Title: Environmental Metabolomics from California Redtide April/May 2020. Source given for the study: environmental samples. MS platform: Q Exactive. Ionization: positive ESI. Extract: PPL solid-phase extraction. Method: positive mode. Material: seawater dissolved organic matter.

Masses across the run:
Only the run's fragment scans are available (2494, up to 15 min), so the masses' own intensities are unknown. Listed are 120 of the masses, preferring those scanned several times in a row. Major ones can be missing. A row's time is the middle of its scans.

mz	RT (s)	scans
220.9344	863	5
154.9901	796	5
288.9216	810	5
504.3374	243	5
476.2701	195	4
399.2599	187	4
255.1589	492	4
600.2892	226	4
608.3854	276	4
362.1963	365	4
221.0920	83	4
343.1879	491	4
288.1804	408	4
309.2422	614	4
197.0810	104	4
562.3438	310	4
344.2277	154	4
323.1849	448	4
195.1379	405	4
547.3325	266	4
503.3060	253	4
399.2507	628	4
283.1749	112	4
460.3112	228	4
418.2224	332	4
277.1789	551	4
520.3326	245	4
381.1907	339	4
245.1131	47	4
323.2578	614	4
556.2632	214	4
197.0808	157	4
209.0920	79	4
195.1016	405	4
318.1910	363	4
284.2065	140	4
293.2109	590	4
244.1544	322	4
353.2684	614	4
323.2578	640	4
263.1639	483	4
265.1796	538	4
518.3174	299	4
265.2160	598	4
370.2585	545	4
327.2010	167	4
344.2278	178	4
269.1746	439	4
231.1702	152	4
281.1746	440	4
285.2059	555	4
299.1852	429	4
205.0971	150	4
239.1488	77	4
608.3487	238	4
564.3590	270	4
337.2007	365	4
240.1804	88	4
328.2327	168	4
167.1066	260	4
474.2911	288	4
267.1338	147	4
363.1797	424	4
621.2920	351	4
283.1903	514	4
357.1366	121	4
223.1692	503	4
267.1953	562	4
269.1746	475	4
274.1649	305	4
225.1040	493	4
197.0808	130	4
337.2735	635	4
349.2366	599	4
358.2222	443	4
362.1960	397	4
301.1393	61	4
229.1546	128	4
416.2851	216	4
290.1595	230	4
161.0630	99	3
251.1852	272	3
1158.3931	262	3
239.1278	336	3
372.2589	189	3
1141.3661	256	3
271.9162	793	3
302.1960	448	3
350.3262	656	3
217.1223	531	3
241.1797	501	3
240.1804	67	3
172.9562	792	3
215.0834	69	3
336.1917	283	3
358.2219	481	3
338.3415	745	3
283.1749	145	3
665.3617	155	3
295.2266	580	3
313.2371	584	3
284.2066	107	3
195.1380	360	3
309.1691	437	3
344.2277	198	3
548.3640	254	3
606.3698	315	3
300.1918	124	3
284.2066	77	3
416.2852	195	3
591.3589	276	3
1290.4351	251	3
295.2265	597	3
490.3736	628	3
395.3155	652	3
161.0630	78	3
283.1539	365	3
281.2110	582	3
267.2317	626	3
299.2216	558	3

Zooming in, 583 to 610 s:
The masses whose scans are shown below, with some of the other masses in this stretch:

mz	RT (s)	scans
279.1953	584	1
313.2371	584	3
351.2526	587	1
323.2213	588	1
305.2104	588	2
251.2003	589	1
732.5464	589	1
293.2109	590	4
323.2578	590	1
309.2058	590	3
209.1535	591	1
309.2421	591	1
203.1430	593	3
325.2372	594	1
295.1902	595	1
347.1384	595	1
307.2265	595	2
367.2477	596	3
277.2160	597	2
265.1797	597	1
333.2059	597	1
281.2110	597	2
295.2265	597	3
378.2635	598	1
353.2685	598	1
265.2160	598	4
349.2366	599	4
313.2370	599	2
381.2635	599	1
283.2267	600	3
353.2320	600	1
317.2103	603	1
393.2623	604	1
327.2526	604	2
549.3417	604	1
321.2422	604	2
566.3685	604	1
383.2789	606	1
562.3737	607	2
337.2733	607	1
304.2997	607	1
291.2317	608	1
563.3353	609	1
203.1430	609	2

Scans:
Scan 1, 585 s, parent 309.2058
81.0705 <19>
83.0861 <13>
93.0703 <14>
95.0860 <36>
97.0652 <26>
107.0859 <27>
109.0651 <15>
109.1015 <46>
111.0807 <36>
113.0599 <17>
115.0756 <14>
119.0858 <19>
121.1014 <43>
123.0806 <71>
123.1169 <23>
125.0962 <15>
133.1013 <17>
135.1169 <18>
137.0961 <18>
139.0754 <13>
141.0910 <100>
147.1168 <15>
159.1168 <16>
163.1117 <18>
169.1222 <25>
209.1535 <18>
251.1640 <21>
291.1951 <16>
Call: The ion is C18H29O4+.
Fragment ions:
81.0705 = C6H9+
83.0861 = C6H11+
93.0703 = C7H9+
95.0860 = C7H11+
97.0652 = C6H9O+
107.0859 = C8H11+
109.0651 = C7H9O+
109.1015 = C8H13+
111.0807 = C7H11O+
113.0599 = C6H9O2+
115.0756 = C6H11O2+
119.0858 = C9H11+
123.1169 = C9H15+
125.0962 = C8H13O+
135.1169 = C10H15+
139.0754 = C8H11O2+
141.0910 = C8H13O2+
147.1168 = C11H15+
159.1168 = C12H15+
163.1117 = C11H15O+
169.1222 = C10H17O2+
209.1535 = C13H21O2+
251.1640 = C15H23O3+ (loss of C3H6O)

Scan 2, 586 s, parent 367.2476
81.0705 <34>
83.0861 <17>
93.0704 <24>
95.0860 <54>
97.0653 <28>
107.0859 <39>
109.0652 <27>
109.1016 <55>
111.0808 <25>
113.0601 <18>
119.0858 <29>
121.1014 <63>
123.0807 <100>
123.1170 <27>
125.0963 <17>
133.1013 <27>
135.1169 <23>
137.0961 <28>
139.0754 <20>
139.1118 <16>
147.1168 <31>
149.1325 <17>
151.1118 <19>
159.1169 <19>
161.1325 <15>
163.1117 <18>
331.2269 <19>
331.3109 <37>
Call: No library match. Formula: undetermined. Losses from the precursor: 2 H2O to 331.2269. By mass alone: 163.1117 C11H15O+, 161.1325 C12H17+, 159.1169 C12H15+, 151.1118 C10H15O+, 149.1325 C11H17+, 147.1168 C11H15+, 139.1118 C9H15O+, 135.1169 C10H15+, 125.0963 C8H13O+, 123.1170 C9H15+, 119.0858 C9H11+, 113.0601 C6H9O2+, 111.0808 C7H11O+, 109.1016 C8H13+, 109.0652 C7H9O+, 107.0859 C8H11+, 97.0653 C6H9O+, 95.0860 C7H11+, 93.0704 C7H9+, 83.0861 C6H11+, 81.0705 C6H9+.

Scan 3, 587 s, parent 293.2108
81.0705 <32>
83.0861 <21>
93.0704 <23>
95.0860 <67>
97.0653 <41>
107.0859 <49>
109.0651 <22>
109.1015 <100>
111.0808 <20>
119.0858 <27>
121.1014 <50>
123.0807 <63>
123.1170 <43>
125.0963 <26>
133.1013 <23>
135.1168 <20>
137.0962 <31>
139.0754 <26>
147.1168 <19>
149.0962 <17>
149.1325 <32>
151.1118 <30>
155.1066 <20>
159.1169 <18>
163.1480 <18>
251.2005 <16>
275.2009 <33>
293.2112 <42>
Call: The ion is C18H29O3+.
Fragment ions:
81.0705 = C6H9+
83.0861 = C6H11+
93.0704 = C7H9+
95.0860 = C7H11+
97.0653 = C6H9O+
107.0859 = C8H11+
109.0651 = C7H9O+
109.1015 = C8H13+
111.0808 = C7H11O+
119.0858 = C9H11+
123.1170 = C9H15+
125.0963 = C8H13O+
135.1168 = C10H15+
139.0754 = C8H11O2+
147.1168 = C11H15+
149.0962 = C10H13O+
149.1325 = C11H17+
151.1118 = C10H15O+
155.1066 = C9H15O2+
159.1169 = C12H15+
163.1480 = C12H19+
251.2005 = C16H27O2+ (loss of C2H2O)
275.2009 = C18H27O2+ (loss of H2O)
293.2112 = precursor

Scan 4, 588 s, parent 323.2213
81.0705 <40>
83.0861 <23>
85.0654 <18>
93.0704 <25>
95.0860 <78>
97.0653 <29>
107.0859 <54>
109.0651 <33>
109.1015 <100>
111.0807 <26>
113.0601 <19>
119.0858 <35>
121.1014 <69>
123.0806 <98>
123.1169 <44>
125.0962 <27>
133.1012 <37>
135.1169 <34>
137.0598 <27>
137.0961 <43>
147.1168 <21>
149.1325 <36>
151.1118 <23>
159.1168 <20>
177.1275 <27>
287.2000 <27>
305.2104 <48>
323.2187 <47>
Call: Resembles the [M+H-2H2O]+ spectrum of FA 18:2;O3 (m/z 293.2111); the precursor differs by +CH2O. That gives C19H31O4+. The scaffold is a hypothesis.
Fragment ions:
81.0705 = C6H9+
83.0861 = C6H11+
85.0654 = C5H9O+
93.0704 = C7H9+
95.0860 = C7H11+
97.0653 = C6H9O+
107.0859 = C8H11+
109.0651 = C7H9O+
109.1015 = C8H13+
111.0807 = C7H11O+
119.0858 = C9H11+
123.1169 = C9H15+
125.0962 = C8H13O+
135.1169 = C10H15+
137.0598 = C8H9O2+
147.1168 = C11H15+
149.1325 = C11H17+
151.1118 = C10H15O+
159.1168 = C12H15+
177.1275 = C12H17O+
323.2187 = precursor

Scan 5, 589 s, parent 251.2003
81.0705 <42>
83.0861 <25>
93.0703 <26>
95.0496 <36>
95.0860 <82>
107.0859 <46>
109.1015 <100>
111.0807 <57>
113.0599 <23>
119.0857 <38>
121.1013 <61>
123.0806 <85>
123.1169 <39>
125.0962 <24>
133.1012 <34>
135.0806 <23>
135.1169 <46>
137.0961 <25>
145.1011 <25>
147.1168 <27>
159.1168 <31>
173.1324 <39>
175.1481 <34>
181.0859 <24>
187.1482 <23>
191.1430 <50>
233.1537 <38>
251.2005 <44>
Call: The ion is C16H27O2+.
Fragment ions:
81.0705 = C6H9+
83.0861 = C6H11+
93.0703 = C7H9+
95.0496 = C6H7O+
95.0860 = C7H11+
107.0859 = C8H11+
109.1015 = C8H13+
111.0807 = C7H11O+
113.0599 = C6H9O2+
119.0857 = C9H11+
123.1169 = C9H15+
125.0962 = C8H13O+
135.0806 = C9H11O+
135.1169 = C10H15+
147.1168 = C11H15+
173.1324 = C13H17+
175.1481 = C13H19+ (loss of C3H8O2)
187.1482 = C14H19+
191.1430 = C13H19O+ (loss of C3H8O)
251.2005 = precursor

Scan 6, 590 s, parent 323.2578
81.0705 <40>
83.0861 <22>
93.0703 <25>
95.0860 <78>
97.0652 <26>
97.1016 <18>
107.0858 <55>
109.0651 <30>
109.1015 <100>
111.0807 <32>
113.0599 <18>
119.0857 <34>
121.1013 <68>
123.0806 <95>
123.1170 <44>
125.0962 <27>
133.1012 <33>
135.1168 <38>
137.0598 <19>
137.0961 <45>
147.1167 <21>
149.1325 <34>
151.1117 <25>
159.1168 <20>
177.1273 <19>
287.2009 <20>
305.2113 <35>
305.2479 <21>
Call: The ion is C20H35O3+.
Fragment ions:
81.0705 = C6H9+
83.0861 = C6H11+
93.0703 = C7H9+
95.0860 = C7H11+
97.0652 = C6H9O+
97.1016 = C7H13+
107.0858 = C8H11+
109.0651 = C7H9O+
109.1015 = C8H13+
111.0807 = C7H11O+
113.0599 = C6H9O2+
119.0857 = C9H11+
123.1170 = C9H15+
125.0962 = C8H13O+
135.1168 = C10H15+
137.0598 = C8H9O2+
147.1167 = C11H15+
149.1325 = C11H17+
151.1117 = C10H15O+
159.1168 = C12H15+
177.1273 = C12H17O+
305.2479 = C20H33O2+ (loss of H2O)

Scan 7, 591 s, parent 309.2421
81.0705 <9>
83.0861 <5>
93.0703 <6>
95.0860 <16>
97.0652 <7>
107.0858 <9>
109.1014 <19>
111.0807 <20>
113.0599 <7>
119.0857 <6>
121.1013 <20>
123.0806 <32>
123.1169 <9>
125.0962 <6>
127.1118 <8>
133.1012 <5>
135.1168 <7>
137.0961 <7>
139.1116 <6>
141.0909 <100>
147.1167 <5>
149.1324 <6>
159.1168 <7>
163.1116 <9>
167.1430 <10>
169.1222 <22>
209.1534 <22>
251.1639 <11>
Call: The ion is C19H33O3+.
Fragment ions:
81.0705 = C6H9+
83.0861 = C6H11+
93.0703 = C7H9+
95.0860 = C7H11+
97.0652 = C6H9O+
107.0858 = C8H11+
109.1014 = C8H13+
111.0807 = C7H11O+
113.0599 = C6H9O2+
119.0857 = C9H11+
123.1169 = C9H15+
125.0962 = C8H13O+
127.1118 = C8H15O+
135.1168 = C10H15+
139.1116 = C9H15O+
141.0909 = C8H13O2+
147.1167 = C11H15+
149.1324 = C11H17+
159.1168 = C12H15+
163.1116 = C11H15O+
167.1430 = C11H19O+
169.1222 = C10H17O2+
209.1534 = C13H21O2+
251.1639 = C15H23O3+ (loss of C4H10)

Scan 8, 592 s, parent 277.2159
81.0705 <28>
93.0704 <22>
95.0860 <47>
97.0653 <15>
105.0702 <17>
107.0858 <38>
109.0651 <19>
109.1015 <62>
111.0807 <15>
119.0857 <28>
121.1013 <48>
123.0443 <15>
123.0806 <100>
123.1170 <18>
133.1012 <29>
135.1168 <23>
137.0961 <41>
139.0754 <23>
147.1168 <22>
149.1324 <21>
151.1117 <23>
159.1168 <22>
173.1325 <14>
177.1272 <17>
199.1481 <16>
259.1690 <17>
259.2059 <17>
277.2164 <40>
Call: The ion is C18H29O2+.
Fragment ions:
81.0705 = C6H9+
93.0704 = C7H9+
95.0860 = C7H11+
97.0653 = C6H9O+
105.0702 = C8H9+
107.0858 = C8H11+
109.0651 = C7H9O+
109.1015 = C8H13+
111.0807 = C7H11O+
119.0857 = C9H11+
123.0443 = C7H7O2+
123.1170 = C9H15+
135.1168 = C10H15+
139.0754 = C8H11O2+
147.1168 = C11H15+
149.1324 = C11H17+
151.1117 = C10H15O+
159.1168 = C12H15+
173.1325 = C13H17+
177.1272 = C12H17O+
199.1481 = C15H19+
259.2059 = C18H27O+ (loss of H2O)
277.2164 = precursor

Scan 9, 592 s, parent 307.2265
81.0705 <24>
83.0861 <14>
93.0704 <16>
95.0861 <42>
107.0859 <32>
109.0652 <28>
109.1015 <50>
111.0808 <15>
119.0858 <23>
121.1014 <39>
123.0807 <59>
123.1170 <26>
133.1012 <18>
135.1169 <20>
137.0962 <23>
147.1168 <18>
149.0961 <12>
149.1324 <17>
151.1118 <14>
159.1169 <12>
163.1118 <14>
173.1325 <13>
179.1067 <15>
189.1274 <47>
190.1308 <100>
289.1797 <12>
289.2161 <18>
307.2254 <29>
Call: The ion is C19H31O3+.
Fragment ions:
81.0705 = C6H9+
83.0861 = C6H11+
93.0704 = C7H9+
95.0861 = C7H11+
107.0859 = C8H11+
109.0652 = C7H9O+
109.1015 = C8H13+
111.0808 = C7H11O+
119.0858 = C9H11+
123.1170 = C9H15+
135.1169 = C10H15+
147.1168 = C11H15+
149.0961 = C10H13O+
149.1324 = C11H17+
151.1118 = C10H15O+
159.1169 = C12H15+
163.1118 = C11H15O+
173.1325 = C13H17+
179.1067 = C11H15O2+
189.1274 = C13H17O+
289.2161 = C19H29O2+ (loss of H2O)
307.2254 = precursor

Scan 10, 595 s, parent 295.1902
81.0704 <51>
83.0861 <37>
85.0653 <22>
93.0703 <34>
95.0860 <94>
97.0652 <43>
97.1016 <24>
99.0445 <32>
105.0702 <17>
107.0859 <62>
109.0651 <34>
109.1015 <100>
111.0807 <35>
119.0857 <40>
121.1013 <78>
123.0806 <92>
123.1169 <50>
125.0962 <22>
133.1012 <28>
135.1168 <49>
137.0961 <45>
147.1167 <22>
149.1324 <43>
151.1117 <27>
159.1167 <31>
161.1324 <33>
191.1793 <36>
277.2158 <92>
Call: The ion is C17H27O4+.
Fragment ions:
81.0704 = C6H9+
83.0861 = C6H11+
85.0653 = C5H9O+
93.0703 = C7H9+
95.0860 = C7H11+
97.0652 = C6H9O+
97.1016 = C7H13+
99.0445 = C5H7O2+
105.0702 = C8H9+
107.0859 = C8H11+
109.0651 = C7H9O+
109.1015 = C8H13+
111.0807 = C7H11O+
119.0857 = C9H11+
123.1169 = C9H15+
125.0962 = C8H13O+
135.1168 = C10H15+
147.1167 = C11H15+
149.1324 = C11H17+
151.1117 = C10H15O+
159.1167 = C12H15+
161.1324 = C12H17+
191.1793 = C14H23+

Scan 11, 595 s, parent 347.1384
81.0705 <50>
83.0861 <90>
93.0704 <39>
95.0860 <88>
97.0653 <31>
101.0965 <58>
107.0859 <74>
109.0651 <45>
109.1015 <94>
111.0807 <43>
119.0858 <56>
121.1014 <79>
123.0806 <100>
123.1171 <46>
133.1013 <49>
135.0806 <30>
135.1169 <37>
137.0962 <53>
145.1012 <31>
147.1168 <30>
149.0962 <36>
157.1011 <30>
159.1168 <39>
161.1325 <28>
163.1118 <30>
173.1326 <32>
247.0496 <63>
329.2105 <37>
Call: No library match. Tentative formulas, best first: C12H29O7P2+ 0.50; C13H23N4O5S+ 0.34; C21H19N2O3+ 0.10. By mass alone: 173.1326 C13H17+, 163.1118 C11H15O+, 161.1325 C12H17+, 159.1168 C12H15+, 157.1011 C12H13+, 149.0962 C10H13O+, 147.1168 C11H15+, 145.1012 C11H13+, 135.1169 C10H15+, 135.0806 C9H11O+, 123.1171 C9H15+, 119.0858 C9H11+, 111.0807 C7H11O+, 109.1015 C8H13+, 109.0651 C7H9O+, 107.0859 C8H11+, 101.0965 C6H13O+, 97.0653 C6H9O+, 95.0860 C7H11+, 93.0704 C7H9+, 83.0861 C6H11+, 81.0705 C6H9+.

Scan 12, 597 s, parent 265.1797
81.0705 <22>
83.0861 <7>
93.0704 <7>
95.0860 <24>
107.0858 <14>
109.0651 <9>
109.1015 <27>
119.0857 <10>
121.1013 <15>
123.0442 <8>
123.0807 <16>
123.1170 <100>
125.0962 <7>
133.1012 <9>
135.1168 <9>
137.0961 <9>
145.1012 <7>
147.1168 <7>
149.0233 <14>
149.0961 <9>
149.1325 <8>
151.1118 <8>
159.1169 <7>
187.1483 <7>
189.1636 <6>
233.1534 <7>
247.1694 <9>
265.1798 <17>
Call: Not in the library, but it fragments like b-Caryophyllene oxide (C=C1CCC2OC2(C)CCC2C1CC2(C)C) offset by +43.9898 = +CO2. Formula C16H24O3, [M+H]+. The scaffold is a hypothesis.
Fragment ions:
81.0705 = C6H9+
83.0861 = C6H11+
93.0704 = C7H9+
95.0860 = C7H11+
107.0858 = C8H11+
109.0651 = C7H9O+
109.1015 = C8H13+
119.0857 = C9H11+
123.0442 = C7H7O2+
123.1170 = C9H15+
125.0962 = C8H13O+
135.1168 = C10H15+
145.1012 = C11H13+
147.1168 = C11H15+
149.1325 = C11H17+
151.1118 = C10H15O+
159.1169 = C12H15+
247.1694 = C16H23O2+ (loss of H2O)
265.1798 = precursor

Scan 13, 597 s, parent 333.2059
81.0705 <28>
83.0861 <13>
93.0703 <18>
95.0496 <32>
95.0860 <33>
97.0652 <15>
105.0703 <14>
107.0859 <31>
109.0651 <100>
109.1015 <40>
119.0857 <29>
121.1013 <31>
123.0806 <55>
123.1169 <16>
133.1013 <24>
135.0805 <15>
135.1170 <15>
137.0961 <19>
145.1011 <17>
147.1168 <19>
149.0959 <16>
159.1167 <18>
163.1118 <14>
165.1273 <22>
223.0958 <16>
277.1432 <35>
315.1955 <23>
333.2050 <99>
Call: The ion is C20H29O4+.
Fragment ions:
81.0705 = C6H9+
83.0861 = C6H11+
93.0703 = C7H9+
95.0496 = C6H7O+
95.0860 = C7H11+
97.0652 = C6H9O+
105.0703 = C8H9+
107.0859 = C8H11+
109.0651 = C7H9O+
109.1015 = C8H13+
119.0857 = C9H11+
123.1169 = C9H15+
135.0805 = C9H11O+
135.1170 = C10H15+
145.1011 = C11H13+
147.1168 = C11H15+
149.0959 = C10H13O+
159.1167 = C12H15+
163.1118 = C11H15O+
165.1273 = C11H17O+
277.1432 = C16H21O4+ (loss of C4H8)
315.1955 = C20H27O3+ (loss of H2O)
333.2050 = precursor

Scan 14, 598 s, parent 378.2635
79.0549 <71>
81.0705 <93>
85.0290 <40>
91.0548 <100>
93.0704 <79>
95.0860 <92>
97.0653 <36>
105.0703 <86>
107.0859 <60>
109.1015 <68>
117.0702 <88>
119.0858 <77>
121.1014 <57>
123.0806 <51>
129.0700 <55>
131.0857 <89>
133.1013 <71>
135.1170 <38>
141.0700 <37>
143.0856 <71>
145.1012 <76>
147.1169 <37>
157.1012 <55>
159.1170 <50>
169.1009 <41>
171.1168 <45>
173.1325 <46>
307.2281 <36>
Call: The ion is C22H36NO4+.
Fragment ions:
79.0549 = C6H7+
81.0705 = C6H9+
85.0290 = C4H5O2+
91.0548 = C7H7+
93.0704 = C7H9+
95.0860 = C7H11+
97.0653 = C6H9O+
105.0703 = C8H9+
107.0859 = C8H11+
109.1015 = C8H13+
117.0702 = C9H9+
119.0858 = C9H11+
129.0700 = C10H9+
131.0857 = C10H11+
135.1170 = C10H15+
141.0700 = C11H9+
143.0856 = C11H11+
145.1012 = C11H13+
147.1169 = C11H15+
157.1012 = C12H13+
159.1170 = C12H15+
169.1009 = C13H13+
171.1168 = C13H15+
173.1325 = C13H17+
307.2281 = C19H31O3+ (loss of C3H5NO)

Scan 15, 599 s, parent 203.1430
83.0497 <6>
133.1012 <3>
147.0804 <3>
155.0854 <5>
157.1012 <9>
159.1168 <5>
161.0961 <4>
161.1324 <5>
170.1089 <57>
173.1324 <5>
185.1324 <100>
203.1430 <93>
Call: The ion is C14H19O+.
Fragment ions:
83.0497 = C5H7O+
155.0854 = C12H11+
157.1012 = C12H13+ (loss of C2H6O)
159.1168 = C12H15+ (loss of C2H4O)
161.0961 = C11H13O+ (loss of C3H6)
161.1324 = C12H17+ (loss of C2H2O)
170.1089 = C13H14+•
173.1324 = C13H17+ (loss of CH2O)
185.1324 = C14H17+ (loss of H2O)
203.1430 = precursor

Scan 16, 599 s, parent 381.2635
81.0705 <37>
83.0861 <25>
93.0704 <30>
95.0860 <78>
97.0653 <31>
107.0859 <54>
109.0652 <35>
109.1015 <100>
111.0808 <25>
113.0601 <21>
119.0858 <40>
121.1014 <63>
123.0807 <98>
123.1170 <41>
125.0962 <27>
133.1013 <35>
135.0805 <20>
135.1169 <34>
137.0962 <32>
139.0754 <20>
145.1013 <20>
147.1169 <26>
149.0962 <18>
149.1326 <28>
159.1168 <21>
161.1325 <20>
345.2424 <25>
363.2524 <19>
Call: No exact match. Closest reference: Muronic acid, C=C1C(=O)OC(CCCCCCCCCCCCCC(C)=O)C1C(=O)O ([M+H]+ 367.2479), shifted by +14.0157 (+CH2). That gives C22H36O5 ([M+H]+). The scaffold is a hypothesis.
Fragment ions:
81.0705 = C6H9+
83.0861 = C6H11+
93.0704 = C7H9+
95.0860 = C7H11+
97.0653 = C6H9O+
107.0859 = C8H11+
109.0652 = C7H9O+
109.1015 = C8H13+
111.0808 = C7H11O+
119.0858 = C9H11+
123.1170 = C9H15+
125.0962 = C8H13O+
135.0805 = C9H11O+
135.1169 = C10H15+
145.1013 = C11H13+
147.1169 = C11H15+
149.0962 = C10H13O+
149.1326 = C11H17+
159.1168 = C12H15+
161.1325 = C12H17+
345.2424 = C22H33O3+ (loss of 2 H2O)

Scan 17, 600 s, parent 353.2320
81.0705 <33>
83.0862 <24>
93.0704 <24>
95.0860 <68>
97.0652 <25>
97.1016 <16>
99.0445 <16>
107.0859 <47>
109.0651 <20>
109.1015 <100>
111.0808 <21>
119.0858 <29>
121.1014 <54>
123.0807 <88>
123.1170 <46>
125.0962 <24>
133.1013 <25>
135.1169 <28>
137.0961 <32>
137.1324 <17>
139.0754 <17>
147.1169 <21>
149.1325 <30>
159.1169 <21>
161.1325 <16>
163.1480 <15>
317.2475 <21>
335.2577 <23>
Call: The ion is C20H33O5+.
Fragment ions:
81.0705 = C6H9+
83.0862 = C6H11+
93.0704 = C7H9+
95.0860 = C7H11+
97.0652 = C6H9O+
97.1016 = C7H13+
99.0445 = C5H7O2+
107.0859 = C8H11+
109.0651 = C7H9O+
109.1015 = C8H13+
111.0808 = C7H11O+
119.0858 = C9H11+
123.1170 = C9H15+
125.0962 = C8H13O+
135.1169 = C10H15+
137.1324 = C10H17+
139.0754 = C8H11O2+
147.1169 = C11H15+
149.1325 = C11H17+
159.1169 = C12H15+
161.1325 = C12H17+
163.1480 = C12H19+

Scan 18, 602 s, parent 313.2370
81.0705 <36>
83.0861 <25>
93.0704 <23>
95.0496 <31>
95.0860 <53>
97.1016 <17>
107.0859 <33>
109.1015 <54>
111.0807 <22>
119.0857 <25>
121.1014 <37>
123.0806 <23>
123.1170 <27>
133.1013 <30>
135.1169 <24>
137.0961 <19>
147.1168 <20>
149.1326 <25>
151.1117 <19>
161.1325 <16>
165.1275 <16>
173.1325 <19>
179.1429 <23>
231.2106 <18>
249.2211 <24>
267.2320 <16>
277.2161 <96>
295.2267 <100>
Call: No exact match. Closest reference: FA 18:2;O3 ([M+H-H2O]+ 311.2217), shifted by +2.0157 (+H2). That gives C18H33O4+. Probably two more hydrogens (a reduced form); the site is not known. The scaffold is a hypothesis.
Fragment ions:
81.0705 = C6H9+
83.0861 = C6H11+
93.0704 = C7H9+
95.0496 = C6H7O+
95.0860 = C7H11+
97.1016 = C7H13+
107.0859 = C8H11+
109.1015 = C8H13+
111.0807 = C7H11O+
119.0857 = C9H11+
123.1170 = C9H15+
135.1169 = C10H15+
147.1168 = C11H15+
149.1326 = C11H17+
151.1117 = C10H15O+
161.1325 = C12H17+
165.1275 = C11H17O+
179.1429 = C12H19O+
231.2106 = C17H27+
277.2161 = C18H29O2+ (loss of 2 H2O)
295.2267 = C18H31O3+ (loss of H2O)

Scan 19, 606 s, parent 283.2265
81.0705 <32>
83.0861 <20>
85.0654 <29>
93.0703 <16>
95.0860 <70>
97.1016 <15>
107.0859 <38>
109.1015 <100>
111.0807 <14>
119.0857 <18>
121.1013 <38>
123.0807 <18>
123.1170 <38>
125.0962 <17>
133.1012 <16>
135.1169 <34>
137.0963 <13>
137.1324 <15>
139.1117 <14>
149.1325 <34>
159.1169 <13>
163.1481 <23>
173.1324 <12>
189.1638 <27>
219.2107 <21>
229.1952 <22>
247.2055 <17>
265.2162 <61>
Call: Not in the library, but it fragments like FA 18:2;O offset by -14.0157 = -CH2. Ion C17H31O3+, neutral C17H30O3. The scaffold is a hypothesis.
Fragment ions:
81.0705 = C6H9+
83.0861 = C6H11+
85.0654 = C5H9O+
93.0703 = C7H9+
95.0860 = C7H11+
97.1016 = C7H13+
107.0859 = C8H11+
109.1015 = C8H13+
111.0807 = C7H11O+
119.0857 = C9H11+
123.1170 = C9H15+
125.0962 = C8H13O+
135.1169 = C10H15+
137.1324 = C10H17+
139.1117 = C9H15O+
149.1325 = C11H17+
163.1481 = C12H19+
219.2107 = C16H27+ (loss of CH2O2 + H2O)
229.1952 = C17H25+ (loss of 3 H2O)
247.2055 = C17H27O+ (loss of 2 H2O)
265.2162 = C17H29O2+ (loss of H2O)

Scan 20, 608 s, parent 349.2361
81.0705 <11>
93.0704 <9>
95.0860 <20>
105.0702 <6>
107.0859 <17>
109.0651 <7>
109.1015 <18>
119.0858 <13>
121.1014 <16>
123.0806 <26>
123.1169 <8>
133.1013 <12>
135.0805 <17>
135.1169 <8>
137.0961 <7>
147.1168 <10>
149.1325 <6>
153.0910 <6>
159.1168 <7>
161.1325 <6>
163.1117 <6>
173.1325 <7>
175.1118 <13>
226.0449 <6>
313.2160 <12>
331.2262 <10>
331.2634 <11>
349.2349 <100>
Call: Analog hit: a known compound | CC1=C(CCC(C)CC(=O)O)C2(C)CCCC(C)(C)C2C(=O)C1 | [M+H]+ | delta +27.9949 | +CO. So [M+H]+ of C21H32O4. The scaffold is a hypothesis.
Fragment ions:
81.0705 = C6H9+
93.0704 = C7H9+
95.0860 = C7H11+
105.0702 = C8H9+
107.0859 = C8H11+
109.0651 = C7H9O+
109.1015 = C8H13+
119.0858 = C9H11+
123.1169 = C9H15+
135.0805 = C9H11O+
135.1169 = C10H15+
147.1168 = C11H15+
149.1325 = C11H17+
159.1168 = C12H15+
161.1325 = C12H17+
163.1117 = C11H15O+
173.1325 = C13H17+
175.1118 = C12H15O+
313.2160 = C21H29O2+ (loss of 2 H2O)
349.2349 = precursor

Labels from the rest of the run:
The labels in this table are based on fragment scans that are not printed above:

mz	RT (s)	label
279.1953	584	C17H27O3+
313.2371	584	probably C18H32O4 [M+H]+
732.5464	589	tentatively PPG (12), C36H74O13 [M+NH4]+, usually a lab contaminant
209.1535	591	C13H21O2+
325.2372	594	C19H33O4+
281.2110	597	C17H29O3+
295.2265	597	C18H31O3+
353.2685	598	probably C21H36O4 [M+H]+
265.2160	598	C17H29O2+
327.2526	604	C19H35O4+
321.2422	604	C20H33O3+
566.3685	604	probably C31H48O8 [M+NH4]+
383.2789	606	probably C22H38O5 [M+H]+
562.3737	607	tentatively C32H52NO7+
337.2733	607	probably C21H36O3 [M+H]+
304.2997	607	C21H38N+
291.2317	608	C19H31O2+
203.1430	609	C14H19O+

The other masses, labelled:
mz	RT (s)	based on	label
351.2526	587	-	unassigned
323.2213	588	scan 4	C19H31O4+
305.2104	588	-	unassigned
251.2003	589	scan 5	C16H27O2+
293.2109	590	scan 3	C18H29O3+
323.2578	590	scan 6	C20H35O3+
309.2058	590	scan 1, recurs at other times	C18H29O4+ (perhaps background, or a peak's tail)
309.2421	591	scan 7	C19H33O3+
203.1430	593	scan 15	C14H19O+
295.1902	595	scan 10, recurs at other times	C17H27O4+ (perhaps background, or a peak's tail)
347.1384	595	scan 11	unassigned
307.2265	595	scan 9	C19H31O3+
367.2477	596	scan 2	unassigned
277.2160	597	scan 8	C18H29O2+
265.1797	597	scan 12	probably C16H24O3 [M+H]+
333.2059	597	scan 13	C20H29O4+
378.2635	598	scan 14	C22H36NO4+
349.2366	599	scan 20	probably C21H32O4 [M+H]+
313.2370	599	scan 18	C18H33O4+
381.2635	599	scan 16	probably C22H36O5 [M+H]+
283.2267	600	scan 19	C17H31O3+
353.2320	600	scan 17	C20H33O5+
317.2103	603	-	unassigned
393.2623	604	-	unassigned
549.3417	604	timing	probably [M+H]+ of the molecule that gives 566.3685 (C31H48O8)
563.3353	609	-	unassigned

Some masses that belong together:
- At 604 s, 2 masses probably come from one molecule, C31H48O8: 566.3685 [M+NH4]+ and 549.3417 [M+H]+.